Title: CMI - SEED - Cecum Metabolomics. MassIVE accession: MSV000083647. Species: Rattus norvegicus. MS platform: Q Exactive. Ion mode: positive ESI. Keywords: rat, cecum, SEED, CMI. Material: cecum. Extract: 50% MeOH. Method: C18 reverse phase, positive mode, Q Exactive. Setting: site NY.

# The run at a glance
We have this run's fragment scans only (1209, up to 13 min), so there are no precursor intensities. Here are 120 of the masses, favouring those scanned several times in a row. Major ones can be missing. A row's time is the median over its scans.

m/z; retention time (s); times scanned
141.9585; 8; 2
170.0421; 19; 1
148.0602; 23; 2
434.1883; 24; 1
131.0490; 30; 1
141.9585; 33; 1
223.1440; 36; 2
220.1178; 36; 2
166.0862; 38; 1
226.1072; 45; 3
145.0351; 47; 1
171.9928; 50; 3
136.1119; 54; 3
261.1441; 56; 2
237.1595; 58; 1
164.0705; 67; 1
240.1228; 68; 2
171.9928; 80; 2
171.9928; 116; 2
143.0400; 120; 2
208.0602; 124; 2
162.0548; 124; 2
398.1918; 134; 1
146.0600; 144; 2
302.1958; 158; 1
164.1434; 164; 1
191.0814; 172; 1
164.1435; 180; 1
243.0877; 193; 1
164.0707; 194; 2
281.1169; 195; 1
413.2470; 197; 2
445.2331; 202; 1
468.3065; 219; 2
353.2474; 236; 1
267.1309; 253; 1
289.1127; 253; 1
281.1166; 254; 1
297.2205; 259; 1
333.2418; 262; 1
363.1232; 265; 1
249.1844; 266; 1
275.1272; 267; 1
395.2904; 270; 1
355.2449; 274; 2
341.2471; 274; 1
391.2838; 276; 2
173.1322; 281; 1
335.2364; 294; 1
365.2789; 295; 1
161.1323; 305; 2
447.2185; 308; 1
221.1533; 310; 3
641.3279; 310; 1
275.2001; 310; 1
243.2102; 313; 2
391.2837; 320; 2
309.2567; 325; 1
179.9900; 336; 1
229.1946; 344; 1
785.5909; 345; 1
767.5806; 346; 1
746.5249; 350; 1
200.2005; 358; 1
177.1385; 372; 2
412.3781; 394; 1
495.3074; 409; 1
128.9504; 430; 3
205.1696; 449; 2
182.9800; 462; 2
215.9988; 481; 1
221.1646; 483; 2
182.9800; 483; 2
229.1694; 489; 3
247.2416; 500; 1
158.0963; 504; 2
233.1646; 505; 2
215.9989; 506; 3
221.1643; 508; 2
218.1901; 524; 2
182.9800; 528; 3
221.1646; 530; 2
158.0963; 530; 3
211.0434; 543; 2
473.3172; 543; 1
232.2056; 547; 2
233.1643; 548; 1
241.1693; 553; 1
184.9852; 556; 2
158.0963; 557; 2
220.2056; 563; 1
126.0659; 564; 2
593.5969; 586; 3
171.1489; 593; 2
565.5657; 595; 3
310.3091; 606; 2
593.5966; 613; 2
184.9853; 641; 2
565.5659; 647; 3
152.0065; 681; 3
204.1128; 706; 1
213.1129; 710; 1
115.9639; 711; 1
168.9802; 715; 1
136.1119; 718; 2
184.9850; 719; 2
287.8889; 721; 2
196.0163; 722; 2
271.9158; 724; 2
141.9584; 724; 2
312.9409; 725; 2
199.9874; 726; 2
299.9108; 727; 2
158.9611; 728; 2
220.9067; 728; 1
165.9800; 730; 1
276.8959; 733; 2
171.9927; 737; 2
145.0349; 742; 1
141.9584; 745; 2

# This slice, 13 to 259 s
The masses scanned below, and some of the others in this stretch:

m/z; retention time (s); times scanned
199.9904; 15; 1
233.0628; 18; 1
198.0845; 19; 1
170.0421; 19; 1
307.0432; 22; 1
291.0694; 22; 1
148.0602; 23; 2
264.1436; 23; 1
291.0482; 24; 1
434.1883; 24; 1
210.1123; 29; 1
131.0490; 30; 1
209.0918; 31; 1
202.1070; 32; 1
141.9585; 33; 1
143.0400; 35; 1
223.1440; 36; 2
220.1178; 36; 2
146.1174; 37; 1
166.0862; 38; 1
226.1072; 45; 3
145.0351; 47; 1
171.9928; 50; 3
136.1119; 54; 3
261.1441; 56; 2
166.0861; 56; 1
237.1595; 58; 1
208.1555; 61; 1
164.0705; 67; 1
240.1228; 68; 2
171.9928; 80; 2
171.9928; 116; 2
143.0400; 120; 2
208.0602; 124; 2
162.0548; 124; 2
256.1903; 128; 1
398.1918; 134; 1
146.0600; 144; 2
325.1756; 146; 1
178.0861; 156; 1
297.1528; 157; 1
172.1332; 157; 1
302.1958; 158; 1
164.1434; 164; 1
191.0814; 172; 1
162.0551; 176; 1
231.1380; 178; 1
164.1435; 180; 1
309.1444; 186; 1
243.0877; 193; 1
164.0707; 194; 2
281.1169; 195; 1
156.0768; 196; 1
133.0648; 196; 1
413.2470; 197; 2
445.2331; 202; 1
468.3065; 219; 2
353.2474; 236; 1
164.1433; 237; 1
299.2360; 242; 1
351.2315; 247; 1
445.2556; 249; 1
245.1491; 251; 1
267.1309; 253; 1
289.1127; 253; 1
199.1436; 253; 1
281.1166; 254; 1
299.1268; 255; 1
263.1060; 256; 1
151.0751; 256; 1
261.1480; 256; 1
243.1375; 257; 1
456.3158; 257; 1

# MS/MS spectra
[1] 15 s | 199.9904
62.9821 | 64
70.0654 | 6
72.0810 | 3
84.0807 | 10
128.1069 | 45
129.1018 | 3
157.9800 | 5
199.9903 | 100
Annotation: Reads as salt cluster ion (C4H3NO2F3Na2+). This scan alone may not settle the call. Estimated probability 0.91.

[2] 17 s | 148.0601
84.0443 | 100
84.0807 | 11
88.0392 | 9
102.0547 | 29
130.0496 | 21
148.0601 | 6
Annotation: Level 2: glutamic acid | C5H9NO4 | [M+H]+ | NC(CCC(=O)O)C(=O)O.
Annotated peaks:
  148.0601: C5H10NO4+ (precursor)
  130.0496: C5H8NO3+ (H2O lost)
  102.0547: C4H8NO2+ (CH2O2 lost)
  84.0443: C4H6NO+ (CH2O2 + H2O lost)

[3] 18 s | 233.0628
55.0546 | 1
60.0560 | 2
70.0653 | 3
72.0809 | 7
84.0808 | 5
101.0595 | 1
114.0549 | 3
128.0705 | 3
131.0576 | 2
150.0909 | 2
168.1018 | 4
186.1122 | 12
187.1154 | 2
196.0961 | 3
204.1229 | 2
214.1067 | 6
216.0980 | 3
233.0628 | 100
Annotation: By mass alone: 128.0705 C6H10NO2+, 114.0549 C5H8NO2+, 101.0595 C5H9O2+, 70.0653 C4H8N+, 55.0546 C4H7+. Formula: undetermined. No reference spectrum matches.

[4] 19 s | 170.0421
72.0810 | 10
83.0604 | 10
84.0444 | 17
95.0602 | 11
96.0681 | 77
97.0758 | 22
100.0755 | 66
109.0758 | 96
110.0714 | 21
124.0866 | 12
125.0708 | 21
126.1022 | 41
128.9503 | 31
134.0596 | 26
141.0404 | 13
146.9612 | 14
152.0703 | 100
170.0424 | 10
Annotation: Comes out with scan 2, and the two masses fit one molecule, C5H9NO4, as [M+H]+ there and [M+Na]+ here. That would make the ion C5H9NNaO4+.

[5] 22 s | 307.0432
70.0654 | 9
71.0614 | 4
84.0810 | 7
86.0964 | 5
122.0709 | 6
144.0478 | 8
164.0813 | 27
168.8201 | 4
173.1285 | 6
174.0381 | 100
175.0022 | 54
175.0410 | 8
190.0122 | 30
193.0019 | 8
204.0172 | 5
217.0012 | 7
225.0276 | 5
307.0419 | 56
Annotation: Tentatively Inosine, O=c1nc[nH]c2c1ncn2C1OC(CO)C(O)C1O (C10H12N4O5, [M+K]+). Estimated probability 0.66.
Annotated peaks:
  307.0419: C10H12KN4O5+ (precursor)
  225.0276: C7H10KN2O4+ (C3H2N2O lost)
  217.0012: C8H6KN2O3+ (C2H6N2O2 lost)
  204.0172: C7H7KN3O2+ (C3H5NO3 lost)
  174.0381: C4H6N4O4+•
  164.0813: C8H10N3O+ (C2H2KNO4 lost)
  122.0709: C6H8N3+ (C4H4KNO5 lost)
  84.0810: C5H10N+
  70.0654: C4H8N+

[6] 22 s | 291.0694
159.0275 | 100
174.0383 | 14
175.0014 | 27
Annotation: Elutes with scan 5, and together they fit one molecule, C10H12N4O5, as [M+K]+ there and [M+Na]+ here. Likely Inosine, O=c1nc[nH]c2c1ncn2C1OC(CO)C(O)C1O (C10H12N4O5, [M+Na]+). Estimated probability 0.81.
Possible structures for C10H12N4O5 [M+Na]+ (probability):
  Inosine, O=c1nc[nH]c2c1ncn2C1OC(CO)C(O)C1O (81%)
  something else (19%)
Annotated peaks:
  174.0383: C4H6N4O4+•
  159.0275: C5H4N4NaO+ (C5H8O4 lost)

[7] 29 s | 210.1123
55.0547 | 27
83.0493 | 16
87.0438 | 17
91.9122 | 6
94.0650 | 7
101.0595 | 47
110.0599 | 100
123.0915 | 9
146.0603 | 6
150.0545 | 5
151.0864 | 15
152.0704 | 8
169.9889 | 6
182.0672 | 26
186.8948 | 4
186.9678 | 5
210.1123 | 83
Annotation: Ion C11H16NO3+, likely [M+H]+ of C11H15NO3; structure open. Estimated probability 0.77.
Annotated peaks:
  210.1123: C11H16NO3+ (precursor)
  152.0704: C8H10NO2+ (C3H6O lost)
  150.0545: C8H8NO2+ (C3H8O lost)
  146.0603: C9H8NO+
  110.0599: C6H8NO+ (C5H8O2 lost)
  101.0595: C5H9O2+ (C6H7NO lost)
  94.0650: C6H8N+ (C5H8O3 lost)
  87.0438: C4H7O2+ (C7H9NO lost)
  83.0493: C5H7O+ (C6H9NO2 lost)
  55.0547: C4H7+ (C7H9NO3 lost)

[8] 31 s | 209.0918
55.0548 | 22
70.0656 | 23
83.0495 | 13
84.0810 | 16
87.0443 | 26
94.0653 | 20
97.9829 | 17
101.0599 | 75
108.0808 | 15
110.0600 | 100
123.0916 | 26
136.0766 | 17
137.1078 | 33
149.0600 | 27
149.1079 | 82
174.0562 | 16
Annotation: Likely Kynurenine, Nc1ccccc1C(=O)CC(N)C(=O)O (C10H12N2O3, [M+H]+). This scan alone may not settle the call. Estimated probability 0.87.
Possible structures for C10H12N2O3 [M+H]+ (probability):
  Kynurenine, Nc1ccccc1C(=O)CC(N)C(=O)O (87%)
  something else (13%)
Annotated peaks:
  149.0600: C9H9O2+ (CH4N2O lost)
  137.1078: C8H13N2+ (C2O3 lost)
  123.0916: C7H11N2+ (C3H2O3 lost)
  110.0600: C6H8NO+ (C4H5NO2 lost)
  108.0808: C7H10N+ (C3H3NO3 lost)
  101.0599: C5H9O2+ (C5H4N2O lost)
  94.0653: C6H8N+ (piece *c1ccccc1N)
  87.0443: C4H7O2+ (C6H6N2O lost)
  84.0810: C5H10N+ (C5H3NO3 lost)
  83.0495: C5H7O+ (C5H6N2O2 lost)
  70.0656: C4H8N+ (C6H5NO3 lost)
  55.0548: C4H7+ (C6H6N2O3 lost)

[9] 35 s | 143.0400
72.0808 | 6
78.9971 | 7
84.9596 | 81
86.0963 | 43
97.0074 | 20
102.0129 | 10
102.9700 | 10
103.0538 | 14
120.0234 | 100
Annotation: Formula: undetermined. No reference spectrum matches.

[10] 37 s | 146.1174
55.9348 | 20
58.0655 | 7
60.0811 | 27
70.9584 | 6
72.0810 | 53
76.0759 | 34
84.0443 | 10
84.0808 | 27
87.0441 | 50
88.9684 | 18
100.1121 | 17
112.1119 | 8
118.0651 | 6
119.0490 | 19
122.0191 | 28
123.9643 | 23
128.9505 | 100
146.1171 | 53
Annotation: The ion is C7H16NO2+. Estimated probability 0.97.
Annotated peaks:
  146.1171: C7H16NO2+ (precursor)
  100.1121: C6H14N+ (CH2O2 lost)
  87.0441: C4H7O2+ (C3H9N lost)
  84.0808: C5H10N+ (C2H6O2 lost)
  84.0443: C4H6NO+
  76.0759: C3H10NO+ (C4H6O lost)
  72.0810: C4H10N+ (C3H6O2 lost)
  60.0811: C3H10N+ (C4H6O2 lost)
  58.0655: C3H8N+ (C4H8O2 lost)

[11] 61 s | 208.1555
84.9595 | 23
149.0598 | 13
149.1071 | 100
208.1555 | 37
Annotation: Tentative composition C10H18N5+. Estimated probability 0.63.
Annotated peaks:
  208.1555: C10H18N5+ (precursor)
  149.1071: C9H13N2+ (CH5N3 lost)

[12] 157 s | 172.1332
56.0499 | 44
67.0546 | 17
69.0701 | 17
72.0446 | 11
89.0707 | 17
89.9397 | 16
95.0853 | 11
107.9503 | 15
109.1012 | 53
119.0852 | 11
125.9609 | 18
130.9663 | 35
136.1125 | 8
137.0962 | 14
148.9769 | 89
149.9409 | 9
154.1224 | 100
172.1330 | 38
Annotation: Likely gabapentin, NCC1(CC(=O)O)CCCCC1 (C9H17NO2, [M+H]+). Estimated probability 0.70.
Possible structures for C9H17NO2 [M+H]+ (probability):
  gabapentin, NCC1(CC(=O)O)CCCCC1 (70%)
  something else (30%)
Annotated peaks:
  172.1330: C9H18NO2+ (precursor)
  154.1224: C9H16NO+ (H2O lost)
  137.0962: C9H13O+ (H2O + NH3 lost)
  136.1125: C9H14N+ (2 H2O lost)
  119.0852: C9H11+ (2 H2O + NH3 lost)
  109.1012: C8H13+ (CH5NO2 lost)
  95.0853: C7H11+ (C2H7NO2 lost)
  72.0446: C3H6NO+ (C6H12O lost)
  69.0701: C5H9+ (C4H9NO2 lost)
  67.0546: C5H7+ (C4H11NO2 lost)
  56.0499: C3H6N+ (C6H12O2 lost)

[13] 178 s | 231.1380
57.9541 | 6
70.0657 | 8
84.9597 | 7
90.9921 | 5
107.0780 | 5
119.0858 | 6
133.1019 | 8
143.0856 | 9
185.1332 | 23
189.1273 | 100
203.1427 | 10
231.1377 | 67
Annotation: The ion is C15H19O2+. This scan alone may not settle the call. Estimated probability 0.97.
Annotated peaks:
  231.1377: C15H19O2+ (precursor)
  203.1427: C14H19O+ (CO lost)
  189.1273: C13H17O+ (C2H2O lost)
  185.1332: C14H17+ (CH2O2 lost)
  143.0856: C11H11+ (C4H8O2 lost)
  133.1019: C10H13+ (C5H6O2 lost)
  119.0858: C9H11+ (C6H8O2 lost)

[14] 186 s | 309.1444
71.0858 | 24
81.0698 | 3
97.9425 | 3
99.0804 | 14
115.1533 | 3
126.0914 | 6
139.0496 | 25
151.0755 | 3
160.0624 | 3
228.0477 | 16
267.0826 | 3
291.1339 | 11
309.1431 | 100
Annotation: Ion C15H21N2O5+, likely [M+H]+ of C15H20N2O5; structure open. This scan alone may not settle the call. Estimated probability 0.89.
Annotated peaks:
  309.1431: C15H21N2O5+ (precursor)
  291.1339: C15H19N2O4+ (H2O lost)
  160.0624: C9H8N2O+•
  151.0755: C9H11O2+ (C6H10N2O3 lost)
  139.0496: C6H7N2O2+ (C9H14O3 lost)
  126.0914: C7H12NO+ (C8H9NO4 lost)
  99.0804: C6H11O+
  81.0698: C6H9+
  71.0858: C5H11+

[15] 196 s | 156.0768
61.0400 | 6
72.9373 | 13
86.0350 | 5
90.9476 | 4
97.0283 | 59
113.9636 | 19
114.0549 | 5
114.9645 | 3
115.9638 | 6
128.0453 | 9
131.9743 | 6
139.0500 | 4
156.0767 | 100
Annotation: Ion C6H10N3O2+, likely [M+H]+ of C6H9N3O2; structure open. Estimated probability 0.77.
Possible structures for C6H9N3O2 [M+H]+ (probability):
  5-ethyl-2-imino-1,3-diazinane-4,6-dione, CCC1C(=O)NC(=N)NC1=O (34%)
  2-amino-3,5,6,7a-tetrahydrofuro[2,3-d]pyrimidin-4-ol, NC1=NC2OCCC2=C(O)N1 (4%)
  something else (62%)
Annotated peaks:
  156.0767: C6H10N3O2+ (precursor)
  139.0500: C6H7N2O2+ (NH3 lost)
  128.0453: C4H6N3O2+ (C2H4 lost)
  114.0549: C5H8NO2+ (CH2N2 lost)
  97.0283: C5H5O2+ (CH5N3 lost)

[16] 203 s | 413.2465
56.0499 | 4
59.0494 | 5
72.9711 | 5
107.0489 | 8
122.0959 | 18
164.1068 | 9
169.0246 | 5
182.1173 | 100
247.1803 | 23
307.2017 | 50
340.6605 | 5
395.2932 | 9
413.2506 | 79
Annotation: Formula candidates: C21H37N2O4S+, score 0.76. The first would be C21H36N2O4S as [M+H]+. Assuming C21H37N2O4S+: assigned product ions: 307.2017 C17H27N2O3+, 247.1803 C15H23N2O+, 182.1173 C10H16NO2+, 169.0246 C6H5N2O4+, 164.1068 C10H14NO+, 122.0959 C8H12N+, 107.0489 C7H7O+, 59.0494 C3H7O+, 56.0499 C3H6N+. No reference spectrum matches.

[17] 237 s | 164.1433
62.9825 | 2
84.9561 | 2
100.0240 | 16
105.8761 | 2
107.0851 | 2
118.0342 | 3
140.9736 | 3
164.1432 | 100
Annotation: The ion is C11H18N+. This scan alone may not settle the call.

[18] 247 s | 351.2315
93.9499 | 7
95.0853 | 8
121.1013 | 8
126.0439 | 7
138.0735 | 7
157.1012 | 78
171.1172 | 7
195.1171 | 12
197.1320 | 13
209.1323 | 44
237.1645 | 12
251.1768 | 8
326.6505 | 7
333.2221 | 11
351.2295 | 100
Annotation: Tentative composition C24H31O2+. Estimated probability 0.53.
Annotated peaks:
  351.2295: C24H31O2+ (precursor)
  333.2221: C24H29O+ (H2O lost)
  237.1645: C18H21+ (C6H10O2 lost)
  209.1323: C16H17+ (C8H14O2 lost)
  197.1320: C15H17+ (C9H14O2 lost)
  195.1171: C15H15+ (C9H16O2 lost)
  171.1172: C13H15+ (C11H16O2 lost)
  157.1012: C12H13+ (C12H18O2 lost)
  121.1013: C9H13+
  95.0853: C7H11+

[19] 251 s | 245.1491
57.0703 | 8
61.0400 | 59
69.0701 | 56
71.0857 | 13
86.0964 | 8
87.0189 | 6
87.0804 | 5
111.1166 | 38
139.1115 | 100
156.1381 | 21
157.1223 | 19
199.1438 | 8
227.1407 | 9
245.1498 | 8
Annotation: Tentatively 2-(carbamoylcarbamoyl)-2-ethyl-3-methylhexanoic acid, CCCC(C)C(CC)(C(=O)O)C(=O)NC(N)=O (C11H20N2O4, [M+H]+). Estimated probability 0.67. Likely class: Carboxylic acids and derivatives.
Possible structures for C11H20N2O4 [M+H]+ (probability):
  2-(carbamoylcarbamoyl)-2-ethyl-3-methylhexanoic acid, CCCC(C)C(CC)(C(=O)O)C(=O)NC(N)=O (67%)
  something else (33%)
Annotated peaks:
  245.1498: C11H21N2O4+ (precursor)
  199.1438: C10H19N2O2+ (CH2O2 lost)
  157.1223: C9H17O2+ (C2H4N2O2 lost)
  156.1381: C9H18NO+ (C2H3NO3 lost)
  139.1115: C9H15O+ (C2H6N2O3 lost)
  111.1166: C8H15+ (C3H6N2O4 lost)
  87.0804: C5H11O+ (C6H10N2O3 lost)
  87.0189: C2H3N2O2+ (C9H18O2 lost)
  86.0964: C5H12N+ (C6H9NO4 lost)
  71.0857: C5H11+ (C6H10N2O4 lost)
  69.0701: C5H9+ (C6H12N2O4 lost)
  57.0703: C4H9+ (C7H12N2O4 lost)

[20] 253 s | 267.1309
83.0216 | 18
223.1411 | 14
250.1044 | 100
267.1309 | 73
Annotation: Appears at about the same time as scan 19, and the two masses fit one molecule, C11H20N2O4, as [M+H]+ there and [M+Na]+ here. That would make the ion C11H20N2NaO4+.
Possible structures for C11H20N2O4 [M+Na]+ (probability):
  2-(carbamoylcarbamoyl)-2-ethyl-3-methylhexanoic acid, CCCC(C)C(CC)(C(=O)O)C(=O)NC(N)=O (25%)
  something else (75%)
Annotated peaks:
  267.1309: C11H20N2NaO4+ (precursor)
  250.1044: C11H17NNaO4+ (NH3 lost)
  223.1411: C10H20N2NaO2+ (CO2 lost)

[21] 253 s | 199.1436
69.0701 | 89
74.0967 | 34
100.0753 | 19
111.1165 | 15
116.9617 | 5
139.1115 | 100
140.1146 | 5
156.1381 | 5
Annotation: Ion C10H19N2O2+, likely [M+H]+ of C10H18N2O2; structure open. Estimated probability 0.95.
Possible structures for C10H18N2O2 [M+H]+ (probability):
  N-carbamoyl-2-ethylideneheptanamide, CC=C(CCCCC)C(=O)NC(N)=O (9%)
  2-amino-5-hexyl-5-methyl-1,3-oxazol-4-one, CCCCCCC1(C)OC(N)=NC1=O (9%)
  something else (82%)
Annotated peaks:
  156.1381: C9H18NO+ (HNCO lost)
  139.1115: C9H15O+ (CH4N2O lost)
  111.1165: C8H15+ (C2H4N2O2 lost)
  100.0753: C5H10NO+ (C5H9NO lost)
  74.0967: C4H12N+ (C6H7NO2 lost)
  69.0701: C5H9+ (C5H10N2O2 lost)

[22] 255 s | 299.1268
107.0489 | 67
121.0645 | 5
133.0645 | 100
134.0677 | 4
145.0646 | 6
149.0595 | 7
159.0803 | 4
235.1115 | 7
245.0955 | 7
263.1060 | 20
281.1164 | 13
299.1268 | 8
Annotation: Level 2: Enterolactone | C18H18O4 | [M+H]+ | O=C1OCC(Cc2cccc(O)c2)C1Cc1cccc(O)c1.
Annotated peaks:
  299.1268: C18H19O4+ (precursor)
  281.1164: C18H17O3+ (H2O lost)
  263.1060: C18H15O2+ (2 H2O lost)
  245.0955: C18H13O+ (3 H2O lost)
  235.1115: C17H15O+ (CH2O2 + H2O lost)
  159.0803: C11H11O+ (C7H8O3 lost)
  149.0595: C9H9O2+ (C9H10O2 lost)
  145.0646: C10H9O+ (C8H10O3 lost)
  133.0645: C9H9O+ (C9H10O3 lost)
  121.0645: C8H9O+ (C10H10O3 lost)
  107.0489: C7H7O+ (piece *Cc1cccc(O)c1)

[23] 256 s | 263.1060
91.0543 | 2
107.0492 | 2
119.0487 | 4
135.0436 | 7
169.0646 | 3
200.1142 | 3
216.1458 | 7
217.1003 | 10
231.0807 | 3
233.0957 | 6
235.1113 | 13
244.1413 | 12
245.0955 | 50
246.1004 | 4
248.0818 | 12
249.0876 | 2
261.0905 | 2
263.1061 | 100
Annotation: Appears at about the same time as scan 22, and the two masses fit one molecule, C18H18O4, as [M+H]+ there and [M+H-2H2O]+ here. So this ion is probably C18H15O2+.
Annotated peaks:
  263.1061: C18H15O2+ (precursor)
  248.0818: C17H12O2+•
  245.0955: C18H13O+ (H2O lost)
  235.1113: C17H15O+ (CO lost)
  233.0957: C17H13O+ (CH2O lost)
  231.0807: C17H11O+ (CH4O lost)
  217.1003: C17H13+ (CH2O2 lost)
  169.0646: C12H9O+ (C6H6O lost)
  135.0436: C8H7O2+ (C10H8 lost)
  119.0487: C8H7O+ (C10H8O lost)
  107.0492: C7H7O+ (C11H8O lost)
  91.0543: C7H7+ (C11H8O2 lost)

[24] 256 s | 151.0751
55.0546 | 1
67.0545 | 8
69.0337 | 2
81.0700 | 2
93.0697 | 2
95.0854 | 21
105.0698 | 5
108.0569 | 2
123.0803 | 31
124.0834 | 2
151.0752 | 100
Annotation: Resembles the [M+H]+ spectrum of 4-Methylcatechol (Cc1ccc(O)c(O)c1, m/z 125.0597); the precursor differs by +C2H2. Formula C9H10O2, [M+H]+. Reads as C2H2 more (two carbons and a double bond). The scaffold is a hypothesis.
Annotated peaks:
  151.0752: C9H11O2+ (precursor)
  123.0803: C8H11O+ (CO lost)
  105.0698: C8H9+ (CH2O2 lost)
  95.0854: C7H11+ (C2O2 lost)
  93.0697: C7H9+ (C2H2O2 lost)
  81.0700: C6H9+ (C3H2O2 lost)
  69.0337: C4H5O+ (C5H6O lost)
  67.0545: C5H7+ (C4H4O2 lost)
  55.0546: C4H7+ (C5H4O2 lost)

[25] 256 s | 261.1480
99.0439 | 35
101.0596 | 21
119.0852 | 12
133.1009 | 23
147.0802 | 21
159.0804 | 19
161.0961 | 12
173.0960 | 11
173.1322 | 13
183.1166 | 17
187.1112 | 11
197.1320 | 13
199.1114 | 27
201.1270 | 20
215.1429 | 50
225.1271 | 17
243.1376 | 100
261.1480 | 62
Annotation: Ion C16H21O3+, likely [M+H]+ of C16H20O3; structure open. Estimated probability 0.81.
Possible structures (probability):
  CC(O)C=CC1C=CC(=O)C1=CCCCCCC(=O)O as [M+H-H2O]+ (7%)
  CC=CCC1C=CC(=O)C1=CCC1CCCC(=O)O1 as [M+H]+ (5%)
  something else (88%)
Annotated peaks:
  261.1480: C16H21O3+ (precursor)
  243.1376: C16H19O2+ (H2O lost)
  225.1271: C16H17O+ (2 H2O lost)
  215.1429: C15H19O+ (CH2O2 lost)
  201.1270: C14H17O+ (C2H4O2 lost)
  199.1114: C14H15O+ (C2H6O2 lost)
  197.1320: C15H17+ (CH2O2 + H2O lost)
  187.1112: C13H15O+ (C3H6O2 lost)
  183.1166: C14H15+ (C2H6O3 lost)
  173.1322: C13H17+ (C3H4O3 lost)
  173.0960: C12H13O+ (C4H8O2 lost)
  161.0961: C11H13O+ (C5H8O2 lost)
  159.0804: C11H11O+ (C5H10O2 lost)
  147.0802: C10H11O+ (C6H10O2 lost)
  133.1009: C10H13+ (C6H8O3 lost)
  119.0852: C9H11+ (C7H10O3 lost)
  101.0596: C5H9O2+ (C11H12O lost)
  99.0439: C5H7O2+ (C11H14O lost)

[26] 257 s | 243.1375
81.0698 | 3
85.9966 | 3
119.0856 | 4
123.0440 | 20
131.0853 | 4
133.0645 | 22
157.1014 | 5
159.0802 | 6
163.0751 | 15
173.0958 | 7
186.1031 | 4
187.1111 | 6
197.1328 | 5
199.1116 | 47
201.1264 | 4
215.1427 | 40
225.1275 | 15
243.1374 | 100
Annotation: Elutes with scan 25, and together they fit one molecule, C16H20O3, as [M+H]+ there and [M+H-H2O]+ here. So this ion is probably C16H19O2+.
Annotated peaks:
  243.1374: C16H19O2+ (precursor)
  225.1275: C16H17O+ (H2O lost)
  215.1427: C15H19O+ (CO lost)
  201.1264: C14H17O+ (C2H2O lost)
  199.1116: C14H15O+ (C2H4O lost)
  197.1328: C15H17+ (CH2O2 lost)
  187.1111: C13H15O+ (C3H4O lost)
  173.0958: C12H13O+ (C4H6O lost)
  163.0751: C10H11O2+ (C6H8 lost)
  159.0802: C11H11O+ (C5H8O lost)
  157.1014: C12H13+ (C4H6O2 lost)
  133.0645: C9H9O+ (C7H10O lost)
  131.0853: C10H11+ (C6H8O2 lost)
  123.0440: C7H7O2+ (C9H12 lost)
  119.0856: C9H11+ (C7H8O2 lost)
  81.0698: C6H9+ (C10H10O2 lost)

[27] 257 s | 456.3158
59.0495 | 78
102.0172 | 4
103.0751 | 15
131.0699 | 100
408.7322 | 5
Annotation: Ion C21H46NO9+, likely [M+NH4]+ of C21H42O9; structure open. Estimated probability 0.98.
Possible structures for C21H42O9 [M+NH4]+ (probability):
  CC(O)COC(C)COC(C)COC(C)COC(C)COC(C)COC(C)C(=O)O (in silico) (15%)
  CC(O)COC(C)COC(C)COC(C)COC(C)COC(C)COCCC(=O)O (5%)
  something else (80%)
Annotated peaks:
  131.0699: C6H11O3+
  103.0751: C5H11O2+
  59.0495: C3H7O+

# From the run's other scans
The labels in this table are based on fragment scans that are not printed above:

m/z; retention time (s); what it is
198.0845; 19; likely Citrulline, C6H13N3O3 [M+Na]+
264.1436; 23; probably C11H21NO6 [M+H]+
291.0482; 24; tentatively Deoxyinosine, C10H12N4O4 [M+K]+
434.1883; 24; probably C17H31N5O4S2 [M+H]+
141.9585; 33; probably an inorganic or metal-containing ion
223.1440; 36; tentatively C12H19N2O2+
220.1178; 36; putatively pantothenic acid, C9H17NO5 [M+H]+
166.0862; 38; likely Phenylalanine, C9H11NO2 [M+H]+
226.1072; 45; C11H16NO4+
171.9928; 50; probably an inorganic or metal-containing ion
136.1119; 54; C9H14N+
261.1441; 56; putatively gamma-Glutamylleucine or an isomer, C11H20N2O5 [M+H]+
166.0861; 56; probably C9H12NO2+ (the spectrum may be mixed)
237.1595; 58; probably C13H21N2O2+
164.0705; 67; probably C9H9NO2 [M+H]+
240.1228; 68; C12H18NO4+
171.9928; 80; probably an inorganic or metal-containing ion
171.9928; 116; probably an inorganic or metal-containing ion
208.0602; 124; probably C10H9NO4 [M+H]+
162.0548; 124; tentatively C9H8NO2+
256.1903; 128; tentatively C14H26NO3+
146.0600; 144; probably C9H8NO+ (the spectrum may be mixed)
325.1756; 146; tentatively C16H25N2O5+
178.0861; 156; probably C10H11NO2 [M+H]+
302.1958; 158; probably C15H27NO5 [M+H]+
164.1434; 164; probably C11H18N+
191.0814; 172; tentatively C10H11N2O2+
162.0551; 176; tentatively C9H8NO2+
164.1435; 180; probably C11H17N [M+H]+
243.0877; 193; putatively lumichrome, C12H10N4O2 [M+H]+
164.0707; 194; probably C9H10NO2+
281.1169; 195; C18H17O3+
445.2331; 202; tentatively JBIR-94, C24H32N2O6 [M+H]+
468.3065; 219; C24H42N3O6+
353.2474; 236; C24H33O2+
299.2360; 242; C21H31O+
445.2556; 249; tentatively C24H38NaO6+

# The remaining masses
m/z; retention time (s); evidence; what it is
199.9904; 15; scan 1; probably a salt cluster ion
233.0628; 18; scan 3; no label
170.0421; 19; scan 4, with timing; probably [M+Na]+ of the molecule that gives 148.0602 (putatively glutamic acid)
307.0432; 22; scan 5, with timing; probably [M+K]+ of the molecule that gives 291.0694 (likely Inosine)
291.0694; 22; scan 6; likely Inosine, C10H12N4O5 [M+Na]+
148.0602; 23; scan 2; putatively glutamic acid, C5H9NO4 [M+H]+
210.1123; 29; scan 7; probably C11H15NO3 [M+H]+
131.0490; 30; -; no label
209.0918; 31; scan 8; likely Kynurenine, C10H12N2O3 [M+H]+
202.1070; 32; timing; probably [M+H-H2O]+ of the molecule that gives 220.1178 (putatively pantothenic acid)
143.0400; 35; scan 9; no label
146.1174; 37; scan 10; C7H16NO2+
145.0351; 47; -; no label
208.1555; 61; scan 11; tentatively C10H18N5+
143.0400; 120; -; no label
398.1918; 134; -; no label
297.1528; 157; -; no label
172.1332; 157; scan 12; likely gabapentin, C9H17NO2 [M+H]+
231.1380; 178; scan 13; probably C15H19O2+
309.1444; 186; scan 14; probably C15H20N2O5 [M+H]+
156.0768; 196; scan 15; probably C6H9N3O2 [M+H]+
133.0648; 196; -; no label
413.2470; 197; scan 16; no label
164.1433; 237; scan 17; probably C11H18N+
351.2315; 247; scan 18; tentatively C24H31O2+
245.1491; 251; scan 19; tentatively 2-(carbamoylcarbamoyl)-2-ethyl-3-methylhexanoic acid, C11H20N2O4 [M+H]+
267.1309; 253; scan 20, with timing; probably [M+Na]+ of the molecule that gives 245.1491 (C11H20N2O4)
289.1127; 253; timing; probably [M+2Na-H]+ of the molecule that gives 245.1491 (C11H20N2O4)
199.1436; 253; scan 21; probably C10H18N2O2 [M+H]+
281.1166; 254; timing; probably [M+H-H2O]+ of the molecule that gives 299.1268 (putatively Enterolactone)
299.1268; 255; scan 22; putatively Enterolactone, C18H18O4 [M+H]+
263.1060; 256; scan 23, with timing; probably [M+H-2H2O]+ of the molecule that gives 299.1268 (putatively Enterolactone)
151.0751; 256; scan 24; probably C9H10O2 [M+H]+
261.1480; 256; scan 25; probably C16H20O3 [M+H]+
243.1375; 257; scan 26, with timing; probably [M+H-H2O]+ of the molecule that gives 261.1480 (C16H20O3)
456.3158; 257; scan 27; probably C21H42O9 [M+NH4]+

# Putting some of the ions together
- At 22 s, 2 masses probably come from one molecule, likely Inosine (C10H12N4O5): 291.0694 [M+Na]+ and 307.0432 [M+K]+.
- At 23 s, 2 masses probably come from one molecule, putatively glutamic acid (C5H9NO4): 148.0602 [M+H]+ and 170.0421 [M+Na]+.
- At 36 s, 2 masses probably come from one molecule, putatively pantothenic acid (C9H17NO5): 220.1178 [M+H]+ and 202.1070 [M+H-H2O]+.
- At 251 s, 3 masses probably come from one molecule, tentatively 2-(carbamoylcarbamoyl)-2-ethyl-3-methylhexanoic acid (C11H20N2O4): 245.1491 [M+H]+, 267.1309 [M+Na]+ and 289.1127 [M+2Na-H]+.
- At 255 s, 3 masses probably come from one molecule, putatively Enterolactone (C18H18O4): 299.1268 [M+H]+, 281.1166 [M+H-H2O]+ and 263.1060 [M+H-2H2O]+.
- At 256 s, 2 masses probably come from one molecule, C16H20O3: 261.1480 [M+H]+ and 243.1375 [M+H-H2O]+.